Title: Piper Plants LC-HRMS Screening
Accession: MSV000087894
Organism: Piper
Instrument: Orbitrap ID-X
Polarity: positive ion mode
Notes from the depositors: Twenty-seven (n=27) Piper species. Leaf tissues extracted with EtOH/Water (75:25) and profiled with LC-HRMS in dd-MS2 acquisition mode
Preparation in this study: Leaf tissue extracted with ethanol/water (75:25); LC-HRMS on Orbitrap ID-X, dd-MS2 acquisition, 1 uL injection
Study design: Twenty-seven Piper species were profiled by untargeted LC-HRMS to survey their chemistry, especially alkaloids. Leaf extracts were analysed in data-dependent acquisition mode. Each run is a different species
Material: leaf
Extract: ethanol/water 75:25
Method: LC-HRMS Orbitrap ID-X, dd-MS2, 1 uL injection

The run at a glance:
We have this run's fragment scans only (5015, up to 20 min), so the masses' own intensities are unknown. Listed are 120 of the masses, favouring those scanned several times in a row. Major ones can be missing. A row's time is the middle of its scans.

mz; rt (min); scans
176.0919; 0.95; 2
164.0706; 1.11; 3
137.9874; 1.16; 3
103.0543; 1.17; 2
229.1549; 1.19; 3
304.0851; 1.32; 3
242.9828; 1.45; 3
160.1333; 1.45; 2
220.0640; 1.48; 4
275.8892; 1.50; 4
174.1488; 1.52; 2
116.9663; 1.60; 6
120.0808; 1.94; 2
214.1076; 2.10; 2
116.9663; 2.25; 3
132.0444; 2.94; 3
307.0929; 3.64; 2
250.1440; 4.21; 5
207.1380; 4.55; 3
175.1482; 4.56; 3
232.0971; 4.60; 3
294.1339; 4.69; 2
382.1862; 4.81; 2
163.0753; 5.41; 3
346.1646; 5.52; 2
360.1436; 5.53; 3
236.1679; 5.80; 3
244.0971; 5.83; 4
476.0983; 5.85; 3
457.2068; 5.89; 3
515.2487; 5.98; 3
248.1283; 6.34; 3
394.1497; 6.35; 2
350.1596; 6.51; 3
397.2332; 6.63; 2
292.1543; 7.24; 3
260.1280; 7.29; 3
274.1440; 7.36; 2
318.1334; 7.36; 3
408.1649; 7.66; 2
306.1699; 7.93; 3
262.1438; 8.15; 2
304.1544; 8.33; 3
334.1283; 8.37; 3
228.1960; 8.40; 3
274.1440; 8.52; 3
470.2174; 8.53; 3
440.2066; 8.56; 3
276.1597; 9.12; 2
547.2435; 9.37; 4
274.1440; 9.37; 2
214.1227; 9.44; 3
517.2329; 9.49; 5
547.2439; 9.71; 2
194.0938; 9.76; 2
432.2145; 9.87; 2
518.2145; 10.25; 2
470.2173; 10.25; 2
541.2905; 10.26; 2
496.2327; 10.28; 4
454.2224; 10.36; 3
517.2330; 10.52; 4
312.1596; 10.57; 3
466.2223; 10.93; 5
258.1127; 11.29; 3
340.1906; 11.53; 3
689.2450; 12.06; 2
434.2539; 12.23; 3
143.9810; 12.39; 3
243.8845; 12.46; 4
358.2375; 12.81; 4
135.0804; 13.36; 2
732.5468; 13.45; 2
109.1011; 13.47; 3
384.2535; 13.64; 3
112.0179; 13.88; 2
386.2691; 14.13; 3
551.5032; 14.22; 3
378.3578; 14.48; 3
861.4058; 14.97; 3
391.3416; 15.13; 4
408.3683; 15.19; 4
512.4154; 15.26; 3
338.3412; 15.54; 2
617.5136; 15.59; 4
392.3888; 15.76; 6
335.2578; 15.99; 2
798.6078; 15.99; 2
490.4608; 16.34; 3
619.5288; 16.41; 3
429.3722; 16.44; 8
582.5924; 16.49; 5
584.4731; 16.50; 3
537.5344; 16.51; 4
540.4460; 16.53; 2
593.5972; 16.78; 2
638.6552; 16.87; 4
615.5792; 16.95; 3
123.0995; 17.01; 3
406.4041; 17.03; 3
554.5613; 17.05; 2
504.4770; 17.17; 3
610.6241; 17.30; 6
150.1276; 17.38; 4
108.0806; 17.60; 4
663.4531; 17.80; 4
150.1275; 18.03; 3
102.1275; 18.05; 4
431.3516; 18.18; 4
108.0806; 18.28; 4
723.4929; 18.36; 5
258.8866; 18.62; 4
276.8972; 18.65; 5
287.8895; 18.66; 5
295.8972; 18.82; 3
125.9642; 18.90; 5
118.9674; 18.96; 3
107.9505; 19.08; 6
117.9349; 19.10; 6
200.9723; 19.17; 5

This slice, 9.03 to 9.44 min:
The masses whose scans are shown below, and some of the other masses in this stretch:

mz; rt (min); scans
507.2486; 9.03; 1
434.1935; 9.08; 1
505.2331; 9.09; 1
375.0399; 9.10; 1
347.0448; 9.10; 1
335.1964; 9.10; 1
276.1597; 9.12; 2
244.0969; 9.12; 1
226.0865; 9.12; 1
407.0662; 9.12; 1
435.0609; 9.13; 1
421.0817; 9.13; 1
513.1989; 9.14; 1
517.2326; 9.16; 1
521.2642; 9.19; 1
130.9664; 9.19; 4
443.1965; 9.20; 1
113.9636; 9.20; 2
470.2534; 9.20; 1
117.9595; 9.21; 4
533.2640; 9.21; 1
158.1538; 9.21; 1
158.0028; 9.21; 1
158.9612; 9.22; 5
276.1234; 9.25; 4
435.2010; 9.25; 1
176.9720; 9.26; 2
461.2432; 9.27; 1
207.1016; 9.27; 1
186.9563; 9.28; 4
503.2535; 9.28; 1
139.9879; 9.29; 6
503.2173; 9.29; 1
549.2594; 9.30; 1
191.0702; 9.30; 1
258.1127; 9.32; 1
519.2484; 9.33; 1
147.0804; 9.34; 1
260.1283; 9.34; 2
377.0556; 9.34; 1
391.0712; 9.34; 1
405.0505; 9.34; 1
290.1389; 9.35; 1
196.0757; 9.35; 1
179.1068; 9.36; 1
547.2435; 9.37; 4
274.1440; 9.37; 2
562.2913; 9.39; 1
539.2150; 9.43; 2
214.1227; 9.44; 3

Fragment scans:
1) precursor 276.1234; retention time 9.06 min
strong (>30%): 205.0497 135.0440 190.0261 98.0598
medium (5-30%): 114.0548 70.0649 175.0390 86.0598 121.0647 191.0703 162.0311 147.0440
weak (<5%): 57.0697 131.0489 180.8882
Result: Likely formula C15H17NO4 ([M+H]+, ion C15H18NO4+).
Annotated peaks:
205.0497: C11H9O4+
191.0703: C11H11O3+
190.0261: C10H6O4+•
175.0390: C10H7O3+
147.0440: C9H7O2+
135.0440: C8H7O2+
121.0647: C8H9O+
114.0548: C5H8NO2+
98.0598: C5H8NO+
86.0598: C4H8NO+
70.0649: C4H8N+
Chance of each structure for C15H17NO4 [M+H]+:
COc1cc2c(cc1C=CC(=O)N1CCCC1)OCO2 49%
COc1cc(C=CC(=O)N2CCCC2)cc2c1OCO2 5%
none of these 46%

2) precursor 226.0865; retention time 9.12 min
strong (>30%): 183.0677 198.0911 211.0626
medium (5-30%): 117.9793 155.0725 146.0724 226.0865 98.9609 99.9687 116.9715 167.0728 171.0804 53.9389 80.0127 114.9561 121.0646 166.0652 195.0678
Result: The ion is C14H12NO2+.
Annotated peaks:
226.0865: precursor
211.0626: C13H9NO2+•
198.0911: C13H12NO+
183.0677: C12H9NO+•
171.0804: C12H11O+
167.0728: C12H9N+•
166.0652: C12H8N+
155.0725: C11H9N+•
146.0724: C10H10O+•
121.0646: C8H9O+
80.0127: C4H2NO+

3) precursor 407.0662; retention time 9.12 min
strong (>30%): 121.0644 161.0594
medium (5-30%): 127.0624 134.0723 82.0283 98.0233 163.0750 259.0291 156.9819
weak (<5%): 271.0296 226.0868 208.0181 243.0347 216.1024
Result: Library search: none. Formula: undetermined. Fragments with one fitting formula: 121.0644 C8H9O+, 98.0233 C4H4NO2+, 82.0283 C4H4NO+.

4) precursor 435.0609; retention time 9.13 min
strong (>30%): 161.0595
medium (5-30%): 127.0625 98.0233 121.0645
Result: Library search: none. Ranked ion formulas (unconfirmed): C17H15N4O8S+, score 0.54. Under C17H15N4O8S+: fragment formulas: 161.0595 C10H9O2+, 121.0645 C8H9O+, 98.0233 C4H4NO2+.

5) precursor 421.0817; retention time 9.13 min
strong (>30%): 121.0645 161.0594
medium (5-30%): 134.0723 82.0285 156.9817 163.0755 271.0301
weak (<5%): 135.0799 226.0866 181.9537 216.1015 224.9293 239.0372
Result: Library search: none. Ranked ion formulas (unconfirmed): C17H17N4O7S+, score 0.45. Fragments with one fitting formula: 121.0645 C8H9O+, 82.0285 C4H4NO+.

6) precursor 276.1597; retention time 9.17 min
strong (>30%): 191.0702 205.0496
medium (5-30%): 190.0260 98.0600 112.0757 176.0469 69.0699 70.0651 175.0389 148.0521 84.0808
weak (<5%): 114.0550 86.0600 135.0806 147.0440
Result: Likely formula C16H21NO3 ([M+H]+, ion C16H22NO3+). Class: Cinnamic acids and derivatives.
Annotated peaks:
191.0702: C11H11O3+
176.0469: C10H8O3+•
175.0389: C10H7O3+
135.0806: C9H11O+
114.0550: C5H8NO2+
112.0757: C6H10NO+
98.0600: C5H8NO+
86.0600: C4H8NO+
84.0808: C5H10N+
70.0651: C4H8N+
69.0699: C5H9+

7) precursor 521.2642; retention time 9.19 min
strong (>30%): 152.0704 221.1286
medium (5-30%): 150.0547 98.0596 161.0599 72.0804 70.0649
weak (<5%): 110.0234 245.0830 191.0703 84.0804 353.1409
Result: Tentative composition C30H37N2O6+.
Annotated peaks:
221.1286: C12H17N2O2+
161.0599: C10H9O2+
152.0704: C8H10NO2+
150.0547: C8H8NO2+
110.0234: C5H4NO2+
98.0596: C5H8NO+
72.0804: C4H10N+
70.0649: C4H8N+

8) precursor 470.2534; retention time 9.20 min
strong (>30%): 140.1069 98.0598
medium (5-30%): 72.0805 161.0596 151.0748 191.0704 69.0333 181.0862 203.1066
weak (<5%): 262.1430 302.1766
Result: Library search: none. Ranked ion formulas (unconfirmed): C27H36NO6+, score 0.86. Under C27H36NO6+: fragments: 262.1430 C15H20NO3+, 203.1066 C13H15O2+, 191.0704 C11H11O3+, 181.0862 C10H13O3+, 161.0596 C10H9O2+, 151.0748 C9H11O2+, 140.1069 C8H14NO+, 98.0598 C5H8NO+, 72.0805 C4H10N+, 69.0333 C4H5O+.

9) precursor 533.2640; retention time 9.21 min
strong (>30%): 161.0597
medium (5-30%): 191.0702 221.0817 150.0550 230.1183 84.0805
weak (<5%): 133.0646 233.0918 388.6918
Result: Tentative composition C31H37N2O6+.
Annotated peaks:
191.0702: C11H11O3+
161.0597: C10H9O2+
150.0550: C8H8NO2+
133.0646: C9H9O+
84.0805: C5H10N+

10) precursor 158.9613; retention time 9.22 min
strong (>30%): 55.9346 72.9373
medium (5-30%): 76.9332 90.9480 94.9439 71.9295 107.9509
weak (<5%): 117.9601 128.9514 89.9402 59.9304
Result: Reads as salt cluster ion.

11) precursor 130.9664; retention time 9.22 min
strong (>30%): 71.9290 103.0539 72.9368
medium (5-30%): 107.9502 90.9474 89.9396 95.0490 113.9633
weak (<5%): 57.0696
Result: Reads as inorganic or metal-containing ion.

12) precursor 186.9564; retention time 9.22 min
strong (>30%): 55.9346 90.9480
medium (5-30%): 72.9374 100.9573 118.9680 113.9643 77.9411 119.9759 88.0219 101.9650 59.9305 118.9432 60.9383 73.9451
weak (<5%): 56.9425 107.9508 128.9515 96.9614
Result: Reads as inorganic or metal-containing ion.

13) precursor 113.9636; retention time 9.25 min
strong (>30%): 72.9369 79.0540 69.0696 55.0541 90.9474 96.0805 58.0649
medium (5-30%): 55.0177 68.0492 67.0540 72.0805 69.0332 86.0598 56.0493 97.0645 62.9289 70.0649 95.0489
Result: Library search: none. Formula: undetermined.

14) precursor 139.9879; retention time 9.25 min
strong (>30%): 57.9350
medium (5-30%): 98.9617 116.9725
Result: Reads as inorganic or metal-containing ion.

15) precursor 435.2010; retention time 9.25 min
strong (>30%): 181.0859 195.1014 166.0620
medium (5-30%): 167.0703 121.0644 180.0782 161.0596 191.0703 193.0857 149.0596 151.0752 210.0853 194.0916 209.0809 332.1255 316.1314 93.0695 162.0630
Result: Likely formula C23H30O8 ([M+H]+, ion C23H31O8+).
Annotated peaks:
209.0809: C11H13O4+
195.1014: C11H15O3+
193.0857: C11H13O3+
191.0703: C11H11O3+
181.0859: C10H13O3+
180.0782: C10H12O3+•
167.0703: C9H11O3+
166.0620: C9H10O3+•
161.0596: C10H9O2+
151.0752: C9H11O2+
149.0596: C9H9O2+
121.0644: C8H9O+
93.0695: C7H9+

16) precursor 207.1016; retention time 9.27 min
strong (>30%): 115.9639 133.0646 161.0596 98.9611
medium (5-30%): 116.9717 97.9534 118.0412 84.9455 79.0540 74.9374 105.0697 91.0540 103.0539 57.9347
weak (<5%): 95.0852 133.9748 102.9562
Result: Tentative composition C12H15O3+. This ion alone may not settle the call. Some main peaks are unassigned, so the spectrum may be mixed.

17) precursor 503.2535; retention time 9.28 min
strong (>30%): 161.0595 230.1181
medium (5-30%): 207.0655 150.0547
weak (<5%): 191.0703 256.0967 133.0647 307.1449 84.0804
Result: Tentative composition C30H35N2O5+. This ion alone may not settle the call.
Annotated peaks:
230.1181: C14H16NO2+
207.0655: C11H11O4+
191.0703: C11H11O3+
161.0595: C10H9O2+
150.0547: C8H8NO2+

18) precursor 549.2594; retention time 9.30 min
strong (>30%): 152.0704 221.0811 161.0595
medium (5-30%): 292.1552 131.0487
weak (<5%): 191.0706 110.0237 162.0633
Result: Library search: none. Ranked ion formulas (unconfirmed): C23H41N4O9S+, score 0.09. Fragments with one fitting formula: 152.0704 C8H10NO2+.

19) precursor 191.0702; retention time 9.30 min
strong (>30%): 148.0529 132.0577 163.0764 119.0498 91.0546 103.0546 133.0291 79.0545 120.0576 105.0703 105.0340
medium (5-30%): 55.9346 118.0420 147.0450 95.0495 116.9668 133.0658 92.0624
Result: The ion is C11H11O3+. May be an in-source fragment.
Annotated peaks:
133.0291: C8H5O2+
120.0576: C8H8O+•
119.0498: C8H7O+
118.0420: C8H6O+•
105.0703: C8H9+
105.0340: C7H5O+
103.0546: C8H7+
95.0495: C6H7O+
92.0624: C7H8+•
91.0546: C7H7+
79.0545: C6H7+

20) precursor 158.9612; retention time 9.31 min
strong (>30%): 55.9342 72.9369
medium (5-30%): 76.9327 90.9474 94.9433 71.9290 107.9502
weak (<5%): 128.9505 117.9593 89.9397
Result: Reads as inorganic or metal-containing ion.

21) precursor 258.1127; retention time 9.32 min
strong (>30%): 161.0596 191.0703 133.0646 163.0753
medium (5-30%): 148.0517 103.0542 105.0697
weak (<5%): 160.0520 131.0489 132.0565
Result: The ion is C15H16NO3+. Class: Cinnamic acids and derivatives.
Annotated peaks:
191.0703: C11H11O3+
163.0753: C10H11O2+
161.0596: C10H9O2+
133.0646: C9H9O+
131.0489: C9H7O+
105.0697: C8H9+
103.0542: C8H7+

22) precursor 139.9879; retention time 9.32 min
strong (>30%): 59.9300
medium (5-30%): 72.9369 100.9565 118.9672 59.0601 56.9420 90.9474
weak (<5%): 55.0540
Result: Reads as inorganic or metal-containing ion.

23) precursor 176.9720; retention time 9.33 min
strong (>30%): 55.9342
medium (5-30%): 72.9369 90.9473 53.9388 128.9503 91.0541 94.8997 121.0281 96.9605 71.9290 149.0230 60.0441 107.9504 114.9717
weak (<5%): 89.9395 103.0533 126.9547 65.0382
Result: Reads as inorganic or metal-containing ion.

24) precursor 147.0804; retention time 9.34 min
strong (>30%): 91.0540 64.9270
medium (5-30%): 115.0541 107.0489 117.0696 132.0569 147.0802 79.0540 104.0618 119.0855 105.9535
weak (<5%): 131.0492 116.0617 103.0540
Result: The ion is C10H11O+.
Annotated peaks:
147.0802: precursor
132.0569: C9H8O+•
131.0492: C9H7O+
119.0855: C9H11+
117.0696: C9H9+
115.0541: C9H7+
107.0489: C7H7O+
91.0540: C7H7+
79.0540: C6H7+

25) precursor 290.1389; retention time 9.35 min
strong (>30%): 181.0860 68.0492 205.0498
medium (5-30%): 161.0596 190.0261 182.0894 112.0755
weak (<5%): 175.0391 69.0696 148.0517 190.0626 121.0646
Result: [M+H]+ of C16H19NO4; best candidate, uncertain: 3-(3,4,5-timethoxyphenyl)propanoylpyrrole, COc1cc(CCC(=O)n2cccc2)cc(OC)c1OC.
Annotated peaks:
205.0498: C11H9O4+
190.0261: C10H6O4+•
181.0860: C10H13O3+
175.0391: C10H7O3+
161.0596: C10H9O2+
112.0755: C6H10NO+
69.0696: C5H9+
68.0492: C4H6N+
Chance of each structure for C16H19NO4 [M+H]+:
3-(3,4,5-timethoxyphenyl)propanoylpyrrole, COc1cc(CCC(=O)n2cccc2)cc(OC)c1OC 65%
none of these 35%

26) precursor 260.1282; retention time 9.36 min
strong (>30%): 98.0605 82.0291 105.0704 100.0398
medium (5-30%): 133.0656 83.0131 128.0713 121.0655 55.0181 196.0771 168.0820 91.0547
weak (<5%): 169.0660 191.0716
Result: Likely formula C15H17NO3 ([M+H]+, ion C15H18NO3+).
Annotated peaks:
128.0713: C6H10NO2+
121.0655: C8H9O+
105.0704: C8H9+
100.0398: C4H6NO2+
98.0605: C5H8NO+
91.0547: C7H7+
83.0131: C4H3O2+
82.0291: C4H4NO+
55.0181: C3H3O+
Chance of each structure for C15H17NO3 [M+H]+:
2-ethoxy-1-(3-phenylpropanoyl)-2H-pyrrol-5-one, CCOC1C=CC(=O)N1C(=O)CCc1ccccc1 10%
none of these 90%

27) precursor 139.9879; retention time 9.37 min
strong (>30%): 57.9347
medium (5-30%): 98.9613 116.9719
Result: Reads as inorganic or metal-containing ion.

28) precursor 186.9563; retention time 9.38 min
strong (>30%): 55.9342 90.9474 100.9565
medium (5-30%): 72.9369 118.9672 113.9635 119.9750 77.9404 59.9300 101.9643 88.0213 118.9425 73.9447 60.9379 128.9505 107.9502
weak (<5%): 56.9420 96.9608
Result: Reads as inorganic or metal-containing ion.

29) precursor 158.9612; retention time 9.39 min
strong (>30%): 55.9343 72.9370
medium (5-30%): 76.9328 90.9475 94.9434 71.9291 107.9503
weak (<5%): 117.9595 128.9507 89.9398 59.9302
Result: Reads as inorganic or metal-containing ion.

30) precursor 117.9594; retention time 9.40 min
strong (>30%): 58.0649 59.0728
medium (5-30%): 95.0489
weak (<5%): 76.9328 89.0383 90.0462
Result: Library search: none. Formula: undetermined.

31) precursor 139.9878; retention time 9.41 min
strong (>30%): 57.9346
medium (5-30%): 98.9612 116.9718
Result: Reads as inorganic or metal-containing ion.

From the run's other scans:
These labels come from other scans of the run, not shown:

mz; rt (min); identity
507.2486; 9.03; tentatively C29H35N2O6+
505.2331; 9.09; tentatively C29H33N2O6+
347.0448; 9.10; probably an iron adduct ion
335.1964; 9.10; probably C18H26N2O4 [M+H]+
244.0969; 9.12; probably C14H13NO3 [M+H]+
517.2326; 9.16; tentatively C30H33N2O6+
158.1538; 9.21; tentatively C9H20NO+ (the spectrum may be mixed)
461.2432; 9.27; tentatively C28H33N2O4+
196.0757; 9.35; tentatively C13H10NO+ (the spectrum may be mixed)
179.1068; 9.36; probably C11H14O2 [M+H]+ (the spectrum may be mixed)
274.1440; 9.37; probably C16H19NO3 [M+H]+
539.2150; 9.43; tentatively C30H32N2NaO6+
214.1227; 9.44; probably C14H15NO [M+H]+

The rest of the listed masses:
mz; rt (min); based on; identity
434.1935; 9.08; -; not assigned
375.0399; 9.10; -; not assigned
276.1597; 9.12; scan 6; probably C16H21NO3 [M+H]+
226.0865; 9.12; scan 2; C14H12NO2+
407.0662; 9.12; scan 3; not assigned
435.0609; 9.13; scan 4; not assigned
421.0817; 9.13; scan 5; not assigned
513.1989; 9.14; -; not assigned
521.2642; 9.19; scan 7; tentatively C30H37N2O6+
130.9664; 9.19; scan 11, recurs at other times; probably an inorganic or metal-containing ion (perhaps background, or a peak's tail)
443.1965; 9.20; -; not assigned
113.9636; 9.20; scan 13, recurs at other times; not assigned (perhaps background, or a peak's tail)
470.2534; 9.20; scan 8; not assigned
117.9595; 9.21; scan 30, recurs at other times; not assigned (perhaps background, or a peak's tail)
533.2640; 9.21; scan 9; tentatively C31H37N2O6+
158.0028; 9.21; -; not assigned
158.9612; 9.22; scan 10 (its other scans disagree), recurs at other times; probably a salt cluster ion (perhaps background, or a peak's tail)
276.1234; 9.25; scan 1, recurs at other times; probably C15H17NO4 [M+H]+ (perhaps background, or a peak's tail)
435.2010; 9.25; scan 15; probably C23H30O8 [M+H]+
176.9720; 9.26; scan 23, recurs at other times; probably an inorganic or metal-containing ion (perhaps background, or a peak's tail)
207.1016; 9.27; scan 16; tentatively C12H15O3+ (the spectrum may be mixed)
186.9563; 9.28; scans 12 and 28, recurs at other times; probably an inorganic or metal-containing ion (perhaps background, or a peak's tail)
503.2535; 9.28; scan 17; tentatively C30H35N2O5+
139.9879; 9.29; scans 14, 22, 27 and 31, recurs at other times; probably an inorganic or metal-containing ion (perhaps background, or a peak's tail)
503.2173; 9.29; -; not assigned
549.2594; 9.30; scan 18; not assigned
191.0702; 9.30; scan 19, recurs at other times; probably C11H11O3+ (perhaps background, or a peak's tail)
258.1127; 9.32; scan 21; C15H16NO3+
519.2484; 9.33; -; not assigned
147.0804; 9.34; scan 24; C10H11O+
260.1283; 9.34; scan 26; probably C15H17NO3 [M+H]+
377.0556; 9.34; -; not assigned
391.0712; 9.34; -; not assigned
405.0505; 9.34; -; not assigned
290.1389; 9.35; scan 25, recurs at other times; tentatively 3-(3,4,5-timethoxyphenyl)propanoylpyrrole, C16H19NO4 [M+H]+ (perhaps background, or a peak's tail)
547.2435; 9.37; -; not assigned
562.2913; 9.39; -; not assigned